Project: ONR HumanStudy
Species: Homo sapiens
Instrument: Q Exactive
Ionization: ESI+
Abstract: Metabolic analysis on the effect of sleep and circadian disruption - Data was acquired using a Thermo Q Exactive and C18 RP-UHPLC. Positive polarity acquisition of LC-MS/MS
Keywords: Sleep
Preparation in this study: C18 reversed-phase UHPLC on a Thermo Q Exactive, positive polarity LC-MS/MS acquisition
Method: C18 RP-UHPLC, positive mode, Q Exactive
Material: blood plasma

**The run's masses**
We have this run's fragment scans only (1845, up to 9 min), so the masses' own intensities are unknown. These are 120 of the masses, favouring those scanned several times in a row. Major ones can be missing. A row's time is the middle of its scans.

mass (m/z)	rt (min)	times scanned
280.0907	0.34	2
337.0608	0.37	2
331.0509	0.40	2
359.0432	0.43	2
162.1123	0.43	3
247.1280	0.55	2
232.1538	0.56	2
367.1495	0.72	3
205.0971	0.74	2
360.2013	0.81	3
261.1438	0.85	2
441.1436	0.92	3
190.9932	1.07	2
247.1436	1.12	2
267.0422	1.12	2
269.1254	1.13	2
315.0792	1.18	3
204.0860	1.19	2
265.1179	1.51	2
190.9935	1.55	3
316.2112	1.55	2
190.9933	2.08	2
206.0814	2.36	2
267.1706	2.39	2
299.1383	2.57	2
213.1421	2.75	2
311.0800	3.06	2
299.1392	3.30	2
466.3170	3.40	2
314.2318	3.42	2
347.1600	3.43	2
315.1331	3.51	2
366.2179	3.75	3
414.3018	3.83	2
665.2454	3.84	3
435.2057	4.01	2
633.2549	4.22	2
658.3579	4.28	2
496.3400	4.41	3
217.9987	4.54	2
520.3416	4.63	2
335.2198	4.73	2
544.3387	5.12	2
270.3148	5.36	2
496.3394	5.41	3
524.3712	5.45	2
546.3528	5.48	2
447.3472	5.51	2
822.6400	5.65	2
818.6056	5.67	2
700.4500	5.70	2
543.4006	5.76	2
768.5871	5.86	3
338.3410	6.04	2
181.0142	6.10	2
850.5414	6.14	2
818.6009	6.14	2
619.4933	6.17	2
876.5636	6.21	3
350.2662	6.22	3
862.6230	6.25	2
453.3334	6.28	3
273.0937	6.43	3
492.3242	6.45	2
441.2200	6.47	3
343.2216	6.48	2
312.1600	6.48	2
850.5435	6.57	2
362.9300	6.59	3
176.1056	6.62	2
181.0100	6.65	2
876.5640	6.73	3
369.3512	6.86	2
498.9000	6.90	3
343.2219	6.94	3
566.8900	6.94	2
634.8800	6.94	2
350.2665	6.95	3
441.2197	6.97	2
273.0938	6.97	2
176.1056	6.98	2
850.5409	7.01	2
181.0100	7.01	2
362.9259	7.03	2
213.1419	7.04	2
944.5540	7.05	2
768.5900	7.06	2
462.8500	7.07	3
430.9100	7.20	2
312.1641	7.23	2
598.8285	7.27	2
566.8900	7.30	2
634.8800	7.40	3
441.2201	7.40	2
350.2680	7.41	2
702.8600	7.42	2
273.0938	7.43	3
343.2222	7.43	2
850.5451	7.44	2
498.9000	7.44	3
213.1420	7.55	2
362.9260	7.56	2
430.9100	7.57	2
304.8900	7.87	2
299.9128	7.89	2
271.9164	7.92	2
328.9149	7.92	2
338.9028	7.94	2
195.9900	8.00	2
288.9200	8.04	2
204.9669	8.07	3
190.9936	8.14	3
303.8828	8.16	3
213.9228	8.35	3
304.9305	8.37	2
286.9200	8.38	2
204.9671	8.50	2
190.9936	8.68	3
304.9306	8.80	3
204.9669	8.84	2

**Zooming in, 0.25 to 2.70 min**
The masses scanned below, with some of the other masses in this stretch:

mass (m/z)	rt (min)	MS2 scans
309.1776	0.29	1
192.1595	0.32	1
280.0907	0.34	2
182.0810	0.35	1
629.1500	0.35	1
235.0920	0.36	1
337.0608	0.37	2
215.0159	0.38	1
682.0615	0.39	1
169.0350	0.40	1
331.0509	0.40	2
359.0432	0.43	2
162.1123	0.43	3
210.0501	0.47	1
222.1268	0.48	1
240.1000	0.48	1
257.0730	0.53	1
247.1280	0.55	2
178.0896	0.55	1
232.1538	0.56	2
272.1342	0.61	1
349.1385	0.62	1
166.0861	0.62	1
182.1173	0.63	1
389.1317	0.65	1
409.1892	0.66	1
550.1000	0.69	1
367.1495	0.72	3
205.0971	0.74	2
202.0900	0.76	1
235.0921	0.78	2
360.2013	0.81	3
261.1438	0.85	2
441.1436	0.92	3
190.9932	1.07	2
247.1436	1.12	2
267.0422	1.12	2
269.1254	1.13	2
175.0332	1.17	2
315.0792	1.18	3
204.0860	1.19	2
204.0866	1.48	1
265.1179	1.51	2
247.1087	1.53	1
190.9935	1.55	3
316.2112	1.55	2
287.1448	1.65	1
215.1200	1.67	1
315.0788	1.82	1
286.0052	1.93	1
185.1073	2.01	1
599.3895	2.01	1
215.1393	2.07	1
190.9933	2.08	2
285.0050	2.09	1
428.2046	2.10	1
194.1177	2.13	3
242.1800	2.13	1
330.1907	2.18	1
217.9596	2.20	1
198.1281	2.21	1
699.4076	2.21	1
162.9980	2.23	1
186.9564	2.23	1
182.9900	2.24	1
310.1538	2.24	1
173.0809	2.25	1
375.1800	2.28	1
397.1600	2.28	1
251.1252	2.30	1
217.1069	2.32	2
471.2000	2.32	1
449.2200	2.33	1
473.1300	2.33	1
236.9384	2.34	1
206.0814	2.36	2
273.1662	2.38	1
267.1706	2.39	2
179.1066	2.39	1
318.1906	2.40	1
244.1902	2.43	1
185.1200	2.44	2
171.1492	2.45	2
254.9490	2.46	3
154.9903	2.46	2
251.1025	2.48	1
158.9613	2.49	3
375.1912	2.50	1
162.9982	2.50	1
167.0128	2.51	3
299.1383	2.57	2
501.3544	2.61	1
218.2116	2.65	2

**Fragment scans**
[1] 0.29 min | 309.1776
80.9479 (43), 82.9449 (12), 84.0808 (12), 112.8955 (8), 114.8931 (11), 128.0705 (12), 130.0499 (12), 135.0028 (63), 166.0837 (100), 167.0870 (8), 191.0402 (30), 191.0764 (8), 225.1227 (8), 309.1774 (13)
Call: Low-mass fragments fit 130.0499 C5H8NO3+, 84.0808 C5H10N+.

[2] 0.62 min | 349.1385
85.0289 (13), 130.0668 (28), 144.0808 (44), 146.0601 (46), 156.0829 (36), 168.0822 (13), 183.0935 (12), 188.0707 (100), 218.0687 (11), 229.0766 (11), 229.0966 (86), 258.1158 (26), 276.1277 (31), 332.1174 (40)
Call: Likely formula C17H20N2O6 ([M+H]+, ion C17H21N2O6+).
Annotated peaks: 85.0289 C4H5O2+ | 144.0808 C10H10N+ | 146.0601 C9H8NO+ | 188.0707 C11H10NO2+ (C6H11NO4 lost) | 218.0687 C11H10N2O3+• | 229.0766 C16H9N2+ | 229.0966 C13H13N2O2+ (C4H8O4 lost)

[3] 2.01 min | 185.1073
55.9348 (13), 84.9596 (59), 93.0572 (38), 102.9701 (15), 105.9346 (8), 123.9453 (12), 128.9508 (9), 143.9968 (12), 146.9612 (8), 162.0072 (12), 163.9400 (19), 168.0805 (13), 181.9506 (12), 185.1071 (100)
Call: Ion formula C12H13N2+; adduct and structure open.

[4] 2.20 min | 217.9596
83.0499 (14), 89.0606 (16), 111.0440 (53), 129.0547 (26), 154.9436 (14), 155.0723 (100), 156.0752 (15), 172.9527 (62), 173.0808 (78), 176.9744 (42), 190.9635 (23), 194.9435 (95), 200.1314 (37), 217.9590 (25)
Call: Likely inorganic or metal-containing ion. This scan alone may not settle the call.

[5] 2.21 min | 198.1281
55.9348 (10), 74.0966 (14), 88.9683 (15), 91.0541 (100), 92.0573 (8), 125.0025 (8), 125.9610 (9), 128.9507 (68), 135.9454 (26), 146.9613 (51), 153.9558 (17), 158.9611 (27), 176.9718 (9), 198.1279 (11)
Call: Ion formula C14H16N+; adduct and structure open. Some main peaks are unassigned, so the spectrum may be mixed.

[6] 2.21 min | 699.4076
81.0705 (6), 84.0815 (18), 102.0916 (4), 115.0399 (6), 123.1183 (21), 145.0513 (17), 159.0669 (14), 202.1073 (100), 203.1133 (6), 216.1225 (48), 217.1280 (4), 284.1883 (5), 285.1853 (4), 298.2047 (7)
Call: Low-mass fragments fit 84.0815 C5H10N+, 81.0705 C6H9+. Often a marker: 84.0815 (lysine or pipecolate immonium); isomers are possible.

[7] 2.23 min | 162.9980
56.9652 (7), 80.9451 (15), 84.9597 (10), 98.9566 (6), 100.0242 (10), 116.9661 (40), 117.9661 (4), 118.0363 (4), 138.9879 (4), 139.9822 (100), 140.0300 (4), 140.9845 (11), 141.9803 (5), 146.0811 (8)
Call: Likely inorganic or metal-containing ion.

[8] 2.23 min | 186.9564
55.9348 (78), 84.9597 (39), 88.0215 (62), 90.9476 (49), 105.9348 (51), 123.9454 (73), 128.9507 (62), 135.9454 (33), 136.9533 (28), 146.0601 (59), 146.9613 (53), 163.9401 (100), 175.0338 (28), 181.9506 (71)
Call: Likely inorganic or metal-containing ion.

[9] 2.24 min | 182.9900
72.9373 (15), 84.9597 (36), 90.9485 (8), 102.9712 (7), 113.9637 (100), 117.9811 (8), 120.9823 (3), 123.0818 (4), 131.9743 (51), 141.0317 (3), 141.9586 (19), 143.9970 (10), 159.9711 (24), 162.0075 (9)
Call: Likely inorganic or metal-containing ion.

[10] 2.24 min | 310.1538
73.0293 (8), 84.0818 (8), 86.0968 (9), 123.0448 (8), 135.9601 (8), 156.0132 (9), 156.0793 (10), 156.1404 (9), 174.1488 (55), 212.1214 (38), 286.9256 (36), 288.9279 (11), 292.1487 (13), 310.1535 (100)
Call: Low-mass fragments fit 123.0448 C7H7O2+, 86.0968 C5H12N+, 73.0293 C3H5O2+. Often a marker: 86.0968 (leucine or isoleucine immonium); isomers are possible.

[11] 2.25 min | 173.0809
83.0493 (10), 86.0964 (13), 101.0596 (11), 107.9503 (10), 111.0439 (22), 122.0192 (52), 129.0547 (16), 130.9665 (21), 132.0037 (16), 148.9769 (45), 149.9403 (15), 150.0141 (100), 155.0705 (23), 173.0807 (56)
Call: Mass differences fit H2O to 155.0705. Low-mass fragments fit 155.0705 C8H11O3+, 83.0493 C5H7O+.

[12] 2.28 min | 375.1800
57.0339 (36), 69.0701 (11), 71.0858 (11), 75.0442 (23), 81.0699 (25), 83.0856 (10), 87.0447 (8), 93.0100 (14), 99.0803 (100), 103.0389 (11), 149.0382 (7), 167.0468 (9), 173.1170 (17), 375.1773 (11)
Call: Low-mass fragments fit 103.0389 C4H7O3+, 87.0447 C4H7O2+, 83.0856 C6H11+, 81.0699 C6H9+, 75.0442 C3H7O2+, 71.0858 C5H11+, 69.0701 C5H9+, 57.0339 C3H5O+.

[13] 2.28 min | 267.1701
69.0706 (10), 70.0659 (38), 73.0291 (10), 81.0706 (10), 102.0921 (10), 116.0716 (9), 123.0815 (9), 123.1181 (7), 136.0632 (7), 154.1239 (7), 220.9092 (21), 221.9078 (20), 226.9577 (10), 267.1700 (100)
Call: Low-mass fragments fit 102.0921 C5H12NO+, 81.0706 C6H9+, 73.0291 C3H5O2+, 70.0659 C4H8N+, 69.0706 C5H9+. Often a marker: 70.0659 (proline immonium); isomers are possible.

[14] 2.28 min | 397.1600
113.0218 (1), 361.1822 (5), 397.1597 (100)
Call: Ion formula probably C21H26NaO6+. Another ion of the same compound would help confirm this.

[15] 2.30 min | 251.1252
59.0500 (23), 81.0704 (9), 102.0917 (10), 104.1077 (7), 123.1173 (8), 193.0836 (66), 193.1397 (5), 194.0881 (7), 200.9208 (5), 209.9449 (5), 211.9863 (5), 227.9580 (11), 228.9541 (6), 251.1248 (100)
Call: Ion formula probably C12H20NaO4+.
Annotated peaks: 59.0500 C3H7O+ (C9H13NaO3 lost) | 81.0704 C6H9+ (C6H11NaO4 lost) | 123.1173 C9H15+ (C3H5NaO4 lost) | 193.0836 C9H14NaO3+ (C3H6O lost) | 251.1248 C12H20NaO4+ precursor

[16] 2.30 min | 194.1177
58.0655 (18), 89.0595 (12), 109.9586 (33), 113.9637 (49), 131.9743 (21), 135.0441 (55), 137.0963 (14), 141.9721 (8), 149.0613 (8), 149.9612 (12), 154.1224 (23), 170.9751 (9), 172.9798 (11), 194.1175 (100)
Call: Ion formula probably C11H16NO2+.

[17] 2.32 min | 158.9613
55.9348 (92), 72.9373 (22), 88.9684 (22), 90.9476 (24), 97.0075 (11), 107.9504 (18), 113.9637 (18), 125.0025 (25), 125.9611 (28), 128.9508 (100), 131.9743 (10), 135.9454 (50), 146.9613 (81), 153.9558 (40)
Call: Likely inorganic or metal-containing ion.

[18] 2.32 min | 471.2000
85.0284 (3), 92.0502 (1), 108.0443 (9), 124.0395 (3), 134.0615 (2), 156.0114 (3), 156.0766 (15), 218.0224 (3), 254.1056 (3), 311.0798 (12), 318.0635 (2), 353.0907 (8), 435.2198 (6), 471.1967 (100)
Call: Low-mass fragments fit 124.0395 C6H6NO2+, 92.0502 C6H6N+, 85.0284 C4H5O2+.

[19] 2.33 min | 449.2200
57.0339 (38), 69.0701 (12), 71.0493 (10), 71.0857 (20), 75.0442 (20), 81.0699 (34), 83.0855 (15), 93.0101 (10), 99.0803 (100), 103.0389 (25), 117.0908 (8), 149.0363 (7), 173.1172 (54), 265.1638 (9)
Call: Low-mass fragments fit 103.0389 C4H7O3+, 83.0855 C6H11+, 81.0699 C6H9+, 75.0442 C3H7O2+, 71.0857 C5H11+, 71.0493 C4H7O+, 69.0701 C5H9+, 57.0339 C3H5O+.

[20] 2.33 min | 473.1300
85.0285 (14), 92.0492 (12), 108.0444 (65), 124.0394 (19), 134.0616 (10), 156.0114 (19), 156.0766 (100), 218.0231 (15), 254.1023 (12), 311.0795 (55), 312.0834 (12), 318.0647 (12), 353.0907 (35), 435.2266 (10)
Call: Low-mass fragments fit 92.0492 C6H6N+, 85.0285 C4H5O2+.

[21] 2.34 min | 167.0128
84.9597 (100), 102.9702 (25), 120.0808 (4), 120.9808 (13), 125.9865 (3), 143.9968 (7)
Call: Likely inorganic or metal-containing ion.

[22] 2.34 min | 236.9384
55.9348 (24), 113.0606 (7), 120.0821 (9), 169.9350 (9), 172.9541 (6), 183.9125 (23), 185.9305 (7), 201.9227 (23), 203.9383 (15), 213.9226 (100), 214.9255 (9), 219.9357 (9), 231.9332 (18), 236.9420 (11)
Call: Likely inorganic or metal-containing ion.

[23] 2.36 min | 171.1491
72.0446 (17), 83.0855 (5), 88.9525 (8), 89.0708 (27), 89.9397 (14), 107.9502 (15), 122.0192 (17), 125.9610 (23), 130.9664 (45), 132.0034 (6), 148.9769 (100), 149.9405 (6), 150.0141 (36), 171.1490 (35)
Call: Ion formula probably C9H19N2O+. This scan alone may not settle the call. Some main peaks are unassigned, so the spectrum may be mixed.

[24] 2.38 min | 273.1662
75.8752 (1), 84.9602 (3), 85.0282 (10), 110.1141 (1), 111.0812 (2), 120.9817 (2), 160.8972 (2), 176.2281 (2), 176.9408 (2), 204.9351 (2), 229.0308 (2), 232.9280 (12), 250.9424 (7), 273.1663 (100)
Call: Likely inorganic or metal-containing ion. This scan alone may not settle the call.

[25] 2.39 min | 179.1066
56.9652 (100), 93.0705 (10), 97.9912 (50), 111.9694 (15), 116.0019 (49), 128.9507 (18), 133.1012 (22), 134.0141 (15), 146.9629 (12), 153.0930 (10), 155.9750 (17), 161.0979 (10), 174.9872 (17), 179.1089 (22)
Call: Likely formula C11H14O2 ([M+H]+, ion C11H15O2+). Some main peaks are unassigned, so the spectrum may be mixed.

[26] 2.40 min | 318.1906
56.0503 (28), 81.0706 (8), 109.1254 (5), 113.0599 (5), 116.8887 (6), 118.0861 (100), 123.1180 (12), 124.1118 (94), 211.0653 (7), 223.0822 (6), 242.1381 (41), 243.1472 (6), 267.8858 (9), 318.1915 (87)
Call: Ion formula probably C15H28NO6+.
Annotated peaks: 56.0503 C3H6N+ | 81.0706 C6H9+ | 113.0599 C6H9O2+ | 118.0861 C5H12NO2+ | 124.1118 C8H14N+ (C7H14O6 lost) | 242.1381 C12H20NO4+ (C3H8O2 lost) | 318.1915 C15H28NO6+ precursor

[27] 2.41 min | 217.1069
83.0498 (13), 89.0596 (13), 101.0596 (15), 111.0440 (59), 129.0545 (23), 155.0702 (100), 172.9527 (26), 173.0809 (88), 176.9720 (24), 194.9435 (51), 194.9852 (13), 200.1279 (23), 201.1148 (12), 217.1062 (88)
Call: Likely Lactone G (AA-DEG), O=C1CCCCC(=O)OCCOCCO1 (C10H16O5, [M+H]+). This scan alone may not settle the call.
Candidates for C10H16O5 [M+H]+, with the chance of each: Lactone G (AA-DEG), O=C1CCCCC(=O)OCCOCCO1 (0.70) | none of these (0.30)
Annotated peaks: 83.0498 C5H7O+ (C5H10O4 lost) | 89.0596 C4H9O2+ (C6H8O3 lost) | 101.0596 C5H9O2+ (C5H8O3 lost) | 111.0440 C6H7O2+ (C4H10O3 lost) | 129.0545 C6H9O3+ (C4H8O2 lost) | 155.0702 C8H11O3+ (C2H6O2 lost) | 173.0809 C8H13O4+ (C2H4O lost) | 217.1062 C10H17O5+ precursor

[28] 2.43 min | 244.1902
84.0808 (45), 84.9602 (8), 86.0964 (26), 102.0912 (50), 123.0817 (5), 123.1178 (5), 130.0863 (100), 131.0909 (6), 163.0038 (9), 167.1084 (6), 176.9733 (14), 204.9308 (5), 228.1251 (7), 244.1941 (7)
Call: Likely formula C13H25NO3 ([M+H]+, ion C13H26NO3+).
Annotated peaks: 84.0808 C5H10N+ (C8H16O3 lost) | 86.0964 C5H12N+ (C8H14O3 lost) | 102.0912 C5H12NO+ (C8H14O2 lost) | 130.0863 C6H12NO2+ (C7H14O lost)

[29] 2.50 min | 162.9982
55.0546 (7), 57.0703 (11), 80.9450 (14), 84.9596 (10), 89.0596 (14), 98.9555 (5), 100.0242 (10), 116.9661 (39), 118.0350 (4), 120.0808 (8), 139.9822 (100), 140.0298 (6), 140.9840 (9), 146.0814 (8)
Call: Likely inorganic or metal-containing ion.

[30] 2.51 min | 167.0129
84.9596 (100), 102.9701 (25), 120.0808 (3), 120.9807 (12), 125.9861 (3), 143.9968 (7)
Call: Likely inorganic or metal-containing ion.

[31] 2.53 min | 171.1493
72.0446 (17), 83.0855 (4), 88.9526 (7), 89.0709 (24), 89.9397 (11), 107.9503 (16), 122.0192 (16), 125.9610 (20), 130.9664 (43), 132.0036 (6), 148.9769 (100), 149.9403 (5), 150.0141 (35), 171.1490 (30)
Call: Ion formula probably C9H19N2O+. This scan alone may not settle the call. Some main peaks are unassigned, so the spectrum may be mixed.

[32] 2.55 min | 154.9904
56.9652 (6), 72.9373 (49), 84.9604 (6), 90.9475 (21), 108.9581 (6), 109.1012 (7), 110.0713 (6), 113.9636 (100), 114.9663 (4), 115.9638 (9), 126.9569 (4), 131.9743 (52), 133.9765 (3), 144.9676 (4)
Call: Likely inorganic or metal-containing ion.

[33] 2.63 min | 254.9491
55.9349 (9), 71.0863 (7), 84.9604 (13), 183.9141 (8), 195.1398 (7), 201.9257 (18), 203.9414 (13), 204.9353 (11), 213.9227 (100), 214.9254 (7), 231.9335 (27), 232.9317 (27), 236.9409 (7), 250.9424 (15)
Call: Likely inorganic or metal-containing ion.

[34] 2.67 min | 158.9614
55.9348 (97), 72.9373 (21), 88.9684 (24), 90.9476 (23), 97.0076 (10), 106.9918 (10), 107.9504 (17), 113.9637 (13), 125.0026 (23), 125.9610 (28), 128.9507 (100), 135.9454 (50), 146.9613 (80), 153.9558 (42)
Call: Likely salt cluster ion.

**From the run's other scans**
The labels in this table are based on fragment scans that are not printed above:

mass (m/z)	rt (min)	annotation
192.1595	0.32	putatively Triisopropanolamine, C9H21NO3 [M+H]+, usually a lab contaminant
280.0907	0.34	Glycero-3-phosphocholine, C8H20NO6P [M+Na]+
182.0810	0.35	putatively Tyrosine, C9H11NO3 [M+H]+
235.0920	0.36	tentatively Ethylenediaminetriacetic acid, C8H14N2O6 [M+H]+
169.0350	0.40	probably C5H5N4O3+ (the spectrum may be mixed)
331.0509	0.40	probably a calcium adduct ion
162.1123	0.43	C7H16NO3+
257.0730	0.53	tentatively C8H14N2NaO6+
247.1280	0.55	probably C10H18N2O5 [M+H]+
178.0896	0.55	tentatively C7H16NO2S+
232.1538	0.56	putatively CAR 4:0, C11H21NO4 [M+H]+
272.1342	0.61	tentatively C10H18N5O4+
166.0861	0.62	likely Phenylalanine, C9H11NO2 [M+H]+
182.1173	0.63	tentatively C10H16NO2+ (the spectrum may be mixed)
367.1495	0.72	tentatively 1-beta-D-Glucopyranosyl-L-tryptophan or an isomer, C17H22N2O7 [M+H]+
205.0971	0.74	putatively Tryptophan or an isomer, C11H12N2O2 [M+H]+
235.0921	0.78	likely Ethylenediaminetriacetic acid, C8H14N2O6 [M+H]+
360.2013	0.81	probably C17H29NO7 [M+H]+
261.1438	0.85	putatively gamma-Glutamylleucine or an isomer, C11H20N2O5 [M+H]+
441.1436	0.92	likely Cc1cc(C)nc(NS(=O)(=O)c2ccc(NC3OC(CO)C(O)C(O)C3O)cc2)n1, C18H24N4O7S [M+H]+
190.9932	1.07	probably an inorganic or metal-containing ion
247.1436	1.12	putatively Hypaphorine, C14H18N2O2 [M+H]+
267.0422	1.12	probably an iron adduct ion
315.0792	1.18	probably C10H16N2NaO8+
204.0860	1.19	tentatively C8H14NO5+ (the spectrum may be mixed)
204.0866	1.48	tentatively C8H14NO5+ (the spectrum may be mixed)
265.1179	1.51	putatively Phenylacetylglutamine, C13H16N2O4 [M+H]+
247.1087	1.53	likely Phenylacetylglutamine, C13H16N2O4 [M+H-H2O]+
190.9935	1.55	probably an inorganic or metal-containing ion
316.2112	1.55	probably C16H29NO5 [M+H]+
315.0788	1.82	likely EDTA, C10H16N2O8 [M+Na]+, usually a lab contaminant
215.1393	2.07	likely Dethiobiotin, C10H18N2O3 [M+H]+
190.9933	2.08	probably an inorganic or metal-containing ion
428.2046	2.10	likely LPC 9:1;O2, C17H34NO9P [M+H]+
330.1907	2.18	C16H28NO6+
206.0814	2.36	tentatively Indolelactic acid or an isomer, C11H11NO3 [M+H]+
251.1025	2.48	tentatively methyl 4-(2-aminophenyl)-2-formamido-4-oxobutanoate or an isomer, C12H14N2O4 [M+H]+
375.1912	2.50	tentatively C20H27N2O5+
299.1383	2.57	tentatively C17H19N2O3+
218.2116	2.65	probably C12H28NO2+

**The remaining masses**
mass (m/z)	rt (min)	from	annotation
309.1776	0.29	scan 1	not assigned
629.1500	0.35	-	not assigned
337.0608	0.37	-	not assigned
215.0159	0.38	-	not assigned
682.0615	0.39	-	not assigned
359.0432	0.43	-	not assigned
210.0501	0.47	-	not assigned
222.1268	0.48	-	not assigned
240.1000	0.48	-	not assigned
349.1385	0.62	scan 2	probably C17H20N2O6 [M+H]+
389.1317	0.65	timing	probably [M+Na]+ of the molecule that gives 367.1495 (tentatively 1-beta-D-Glucopyranosyl-L-tryptophan or an isomer)
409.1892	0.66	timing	probably [2M+H]+ of the molecule that gives 205.0971 (putatively Tryptophan or an isomer)
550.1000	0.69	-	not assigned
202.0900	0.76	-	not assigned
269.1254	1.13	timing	probably [M+Na]+ of the molecule that gives 247.1436 (putatively Hypaphorine)
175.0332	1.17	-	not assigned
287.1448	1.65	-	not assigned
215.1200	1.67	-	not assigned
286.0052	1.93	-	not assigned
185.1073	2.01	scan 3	probably C12H13N2+
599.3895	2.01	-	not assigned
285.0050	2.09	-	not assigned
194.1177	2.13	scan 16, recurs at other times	tentatively C11H16NO2+ (perhaps background, or a peak's tail)
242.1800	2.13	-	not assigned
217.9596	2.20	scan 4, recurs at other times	probably an inorganic or metal-containing ion (perhaps background, or a peak's tail)
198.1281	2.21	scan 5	probably C14H16N+ (the spectrum may be mixed)
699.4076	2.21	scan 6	not assigned
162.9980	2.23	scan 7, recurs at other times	probably an inorganic or metal-containing ion (perhaps background, or a peak's tail)
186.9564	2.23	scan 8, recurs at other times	probably an inorganic or metal-containing ion (perhaps background, or a peak's tail)
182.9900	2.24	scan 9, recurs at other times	probably an inorganic or metal-containing ion (perhaps background, or a peak's tail)
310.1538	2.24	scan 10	not assigned
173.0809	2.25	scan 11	not assigned
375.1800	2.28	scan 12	not assigned
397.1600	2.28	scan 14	tentatively C21H26NaO6+
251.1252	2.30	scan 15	tentatively C12H20NaO4+
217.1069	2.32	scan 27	likely Lactone G (AA-DEG), C10H16O5 [M+H]+, usually a lab contaminant
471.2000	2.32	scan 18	not assigned
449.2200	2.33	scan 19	not assigned
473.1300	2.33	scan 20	not assigned
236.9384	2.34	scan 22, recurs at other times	probably an inorganic or metal-containing ion (perhaps background, or a peak's tail)
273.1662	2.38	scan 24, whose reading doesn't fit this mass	not assigned
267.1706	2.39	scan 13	not assigned
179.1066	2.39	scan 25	probably C11H14O2 [M+H]+ (the spectrum may be mixed)
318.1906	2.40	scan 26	tentatively C15H28NO6+
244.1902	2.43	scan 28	probably C13H25NO3 [M+H]+
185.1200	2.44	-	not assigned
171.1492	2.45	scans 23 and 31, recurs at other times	tentatively C9H19N2O+ (the spectrum may be mixed) (perhaps background, or a peak's tail)
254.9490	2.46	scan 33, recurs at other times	probably an inorganic or metal-containing ion (perhaps background, or a peak's tail)
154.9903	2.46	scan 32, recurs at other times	probably an inorganic or metal-containing ion (perhaps background, or a peak's tail)
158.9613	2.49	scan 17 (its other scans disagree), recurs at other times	probably an inorganic or metal-containing ion (perhaps background, or a peak's tail)
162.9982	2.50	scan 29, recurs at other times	probably an inorganic or metal-containing ion (perhaps background, or a peak's tail)
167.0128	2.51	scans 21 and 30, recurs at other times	probably an inorganic or metal-containing ion (perhaps background, or a peak's tail)
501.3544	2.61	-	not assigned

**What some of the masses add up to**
- At 0.72 min, 2 masses probably come from one molecule, tentatively 1-beta-D-Glucopyranosyl-L-tryptophan or an isomer (C17H22N2O7): 367.1495 [M+H]+ and 389.1317 [M+Na]+.
- At 0.74 min, 2 masses probably come from one molecule, putatively Tryptophan or an isomer (C11H12N2O2): 205.0971 [M+H]+ and 409.1892 [2M+H]+.
- At 1.12 min, 2 masses probably come from one molecule, putatively Hypaphorine (C14H18N2O2): 247.1436 [M+H]+ and 269.1254 [M+Na]+.